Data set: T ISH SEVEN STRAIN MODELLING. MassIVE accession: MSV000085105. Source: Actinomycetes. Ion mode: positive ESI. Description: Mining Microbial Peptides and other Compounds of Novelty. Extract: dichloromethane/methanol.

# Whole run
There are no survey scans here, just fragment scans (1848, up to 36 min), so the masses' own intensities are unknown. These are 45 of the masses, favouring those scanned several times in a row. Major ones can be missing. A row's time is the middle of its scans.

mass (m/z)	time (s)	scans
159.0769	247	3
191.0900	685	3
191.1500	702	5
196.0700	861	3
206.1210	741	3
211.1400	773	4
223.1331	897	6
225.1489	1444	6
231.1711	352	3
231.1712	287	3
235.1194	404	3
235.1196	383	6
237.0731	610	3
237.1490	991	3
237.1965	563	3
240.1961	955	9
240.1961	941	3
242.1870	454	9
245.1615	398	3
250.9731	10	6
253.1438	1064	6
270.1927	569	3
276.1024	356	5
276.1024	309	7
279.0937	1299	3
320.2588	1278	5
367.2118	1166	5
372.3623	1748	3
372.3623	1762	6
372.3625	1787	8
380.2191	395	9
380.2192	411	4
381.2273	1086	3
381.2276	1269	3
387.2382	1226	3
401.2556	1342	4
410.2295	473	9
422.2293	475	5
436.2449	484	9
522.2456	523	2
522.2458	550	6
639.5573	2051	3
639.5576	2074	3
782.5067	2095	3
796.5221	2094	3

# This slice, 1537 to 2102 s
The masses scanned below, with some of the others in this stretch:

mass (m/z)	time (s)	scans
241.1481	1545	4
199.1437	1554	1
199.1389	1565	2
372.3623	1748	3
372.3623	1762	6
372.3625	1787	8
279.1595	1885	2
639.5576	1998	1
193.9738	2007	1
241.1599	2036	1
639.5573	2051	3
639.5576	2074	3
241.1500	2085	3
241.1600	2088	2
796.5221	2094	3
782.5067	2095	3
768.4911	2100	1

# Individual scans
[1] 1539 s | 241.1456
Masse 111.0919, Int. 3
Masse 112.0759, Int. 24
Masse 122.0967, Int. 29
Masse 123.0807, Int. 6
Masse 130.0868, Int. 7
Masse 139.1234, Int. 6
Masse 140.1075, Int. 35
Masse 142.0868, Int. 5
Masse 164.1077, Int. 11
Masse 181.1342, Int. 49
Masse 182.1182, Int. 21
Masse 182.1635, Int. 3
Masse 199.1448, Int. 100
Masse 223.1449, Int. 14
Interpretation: Unassigned.

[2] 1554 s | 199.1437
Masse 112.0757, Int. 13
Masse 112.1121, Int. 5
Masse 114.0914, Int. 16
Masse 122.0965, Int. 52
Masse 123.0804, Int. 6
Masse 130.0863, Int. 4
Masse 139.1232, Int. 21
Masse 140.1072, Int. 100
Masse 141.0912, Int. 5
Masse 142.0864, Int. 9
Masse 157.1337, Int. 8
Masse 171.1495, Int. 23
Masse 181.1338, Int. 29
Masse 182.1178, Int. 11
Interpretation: The ion is C10H19N2O2+.
Peak assignments:
112.0757: C6H10NO+ loss of C4H9NO
112.1121: C7H14N+ loss of C3H5NO2
114.0914: C6H12NO+ loss of C4H7NO
141.0912: C8H13O2+ loss of C2H6N2
157.1337: C8H17N2O+ loss of C2H2O
171.1495: C9H19N2O+ loss of CO

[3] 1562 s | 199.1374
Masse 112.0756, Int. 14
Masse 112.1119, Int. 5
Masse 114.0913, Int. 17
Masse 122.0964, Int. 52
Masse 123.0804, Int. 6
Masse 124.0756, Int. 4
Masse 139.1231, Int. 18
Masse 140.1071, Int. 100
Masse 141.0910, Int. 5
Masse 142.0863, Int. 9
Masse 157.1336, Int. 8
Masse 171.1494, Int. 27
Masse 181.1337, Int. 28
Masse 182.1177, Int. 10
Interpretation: Unassigned.

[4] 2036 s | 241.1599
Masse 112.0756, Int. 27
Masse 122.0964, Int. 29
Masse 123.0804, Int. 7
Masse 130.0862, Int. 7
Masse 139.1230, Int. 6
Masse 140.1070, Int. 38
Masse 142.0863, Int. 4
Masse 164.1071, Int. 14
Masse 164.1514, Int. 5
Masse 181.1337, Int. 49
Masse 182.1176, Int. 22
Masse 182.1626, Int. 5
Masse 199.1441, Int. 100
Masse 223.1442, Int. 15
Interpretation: No annotation.

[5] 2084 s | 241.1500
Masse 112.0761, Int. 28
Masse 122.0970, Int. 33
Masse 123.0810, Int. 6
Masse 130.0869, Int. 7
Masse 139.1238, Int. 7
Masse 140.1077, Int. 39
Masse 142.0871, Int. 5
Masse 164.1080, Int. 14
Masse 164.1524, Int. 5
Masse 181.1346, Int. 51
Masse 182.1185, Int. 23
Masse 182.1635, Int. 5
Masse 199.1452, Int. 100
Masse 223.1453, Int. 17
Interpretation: No annotation.

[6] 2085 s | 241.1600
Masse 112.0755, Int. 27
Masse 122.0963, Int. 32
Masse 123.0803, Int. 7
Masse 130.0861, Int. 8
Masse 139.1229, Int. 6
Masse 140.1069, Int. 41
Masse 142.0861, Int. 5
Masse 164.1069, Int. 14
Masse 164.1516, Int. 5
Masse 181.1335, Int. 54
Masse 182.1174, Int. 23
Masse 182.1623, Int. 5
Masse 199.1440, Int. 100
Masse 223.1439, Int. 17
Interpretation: No confident match or formula.

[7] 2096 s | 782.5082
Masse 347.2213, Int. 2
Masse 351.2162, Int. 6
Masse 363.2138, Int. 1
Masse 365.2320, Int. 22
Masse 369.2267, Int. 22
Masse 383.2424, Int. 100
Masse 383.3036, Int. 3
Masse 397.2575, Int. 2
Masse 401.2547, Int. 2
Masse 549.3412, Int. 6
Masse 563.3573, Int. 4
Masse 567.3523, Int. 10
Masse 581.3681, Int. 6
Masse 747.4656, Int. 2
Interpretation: The ion is C42H72NO12+. Likely class: Macrolides and analogues.
Peak assignments:
351.2162: C20H31O5+
365.2320: C21H33O5+
369.2267: C20H33O6+
383.2424: C21H35O6+
549.3412: C31H49O8+
563.3573: C32H51O8+
567.3523: C31H51O9+
581.3681: C32H53O9+

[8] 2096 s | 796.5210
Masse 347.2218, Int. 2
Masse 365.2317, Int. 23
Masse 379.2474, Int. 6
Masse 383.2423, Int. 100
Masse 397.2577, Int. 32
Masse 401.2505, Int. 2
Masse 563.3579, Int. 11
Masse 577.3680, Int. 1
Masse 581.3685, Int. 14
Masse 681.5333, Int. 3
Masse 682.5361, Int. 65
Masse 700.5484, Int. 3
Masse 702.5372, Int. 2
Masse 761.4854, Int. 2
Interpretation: Likely Trinactin, CCC1CC2CCC(O2)C(C)C(=O)OC(CC)CC2CCC(O2)C(C)C(=O)OC(CC)CC2CCC(O2)C(C)C(=O)OC(C)CC2CCC(O2)C(C)C(=O)O1 or a close isomer (C43H70O12, [M+NH4]+).
Ranked candidates for C43H70O12 [M+NH4]+:
Trinactin, CCC1CC2CCC(O2)C(C)C(=O)OC(CC)CC2CCC(O2)C(C)C(=O)OC(CC)CC2CCC(O2)C(C)C(=O)OC(C)CC2CCC(O2)C(C)C(=O)O1 (39%)
CCC1CC2CCC(O2)C(C)C(=O)OC(C)CC2CCC(O2)C(C)C(=O)OC(C(C)C)CC2CCC(O2)C(C)C(=O)OC(C)CC2CCC(O2)C(C)C(=O)O1 (14%)
other (47%)
Peak assignments:
365.2317: C21H33O5+
379.2474: C22H35O5+
383.2423: C21H35O6+
397.2577: C22H37O6+
563.3579: C32H51O8+
581.3685: C32H53O9+

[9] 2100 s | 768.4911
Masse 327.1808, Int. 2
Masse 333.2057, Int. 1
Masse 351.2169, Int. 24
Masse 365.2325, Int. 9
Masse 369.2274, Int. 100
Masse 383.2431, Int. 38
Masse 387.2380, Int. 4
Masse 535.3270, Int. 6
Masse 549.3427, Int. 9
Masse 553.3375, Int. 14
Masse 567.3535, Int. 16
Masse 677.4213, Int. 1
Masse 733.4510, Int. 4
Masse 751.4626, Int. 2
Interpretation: [M+NH4]+ of C41H66O12, probably Monactin, CCC1CC2CCC(O2)C(C)C(=O)OC(C)CC2CCC(O2)C(C)C(=O)OC(C)CC2CCC(O2)C(C)C(=O)OC(C)CC2CCC(O2)C(C)C(=O)O1.
Ranked candidates for C41H66O12 [M+NH4]+:
Monactin, CCC1CC2CCC(O2)C(C)C(=O)OC(C)CC2CCC(O2)C(C)C(=O)OC(C)CC2CCC(O2)C(C)C(=O)OC(C)CC2CCC(O2)C(C)C(=O)O1 (81%)
CC1CC2CCC(O2)C(C)C(=O)OC(C)CC2CCC(O2)C(C)C(=O)OC(C)CC2CCC(O2)C(C)C(=O)OC(C)CC2CCC(O2)C(C)C(=O)CO1 (5%)
other (14%)
Peak assignments:
351.2169: C20H31O5+
365.2325: C21H33O5+
369.2274: C20H33O6+
383.2431: C21H35O6+
387.2380: C20H35O7+
535.3270: C30H47O8+
549.3427: C31H49O8+
553.3375: C30H49O9+
567.3535: C31H51O9+
733.4510: C41H65O11+ loss of H2O + NH3

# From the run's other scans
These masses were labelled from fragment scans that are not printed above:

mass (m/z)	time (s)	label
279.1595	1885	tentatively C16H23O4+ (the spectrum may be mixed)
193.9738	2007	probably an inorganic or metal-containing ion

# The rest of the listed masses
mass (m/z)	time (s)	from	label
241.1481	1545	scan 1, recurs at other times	not assigned (perhaps background, or a peak's tail)
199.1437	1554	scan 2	C10H19N2O2+
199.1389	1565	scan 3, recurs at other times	not assigned (perhaps background, or a peak's tail)
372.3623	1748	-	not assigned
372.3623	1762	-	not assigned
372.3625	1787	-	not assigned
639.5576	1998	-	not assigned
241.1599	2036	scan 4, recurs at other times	not assigned (perhaps background, or a peak's tail)
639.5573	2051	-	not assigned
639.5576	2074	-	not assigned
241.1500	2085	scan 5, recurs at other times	not assigned (perhaps background, or a peak's tail)
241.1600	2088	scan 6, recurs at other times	not assigned (perhaps background, or a peak's tail)
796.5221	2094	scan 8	likely Trinactin or an isomer, C43H70O12 [M+NH4]+
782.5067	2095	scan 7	C42H72NO12+
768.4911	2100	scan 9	likely Monactin, C41H66O12 [M+NH4]+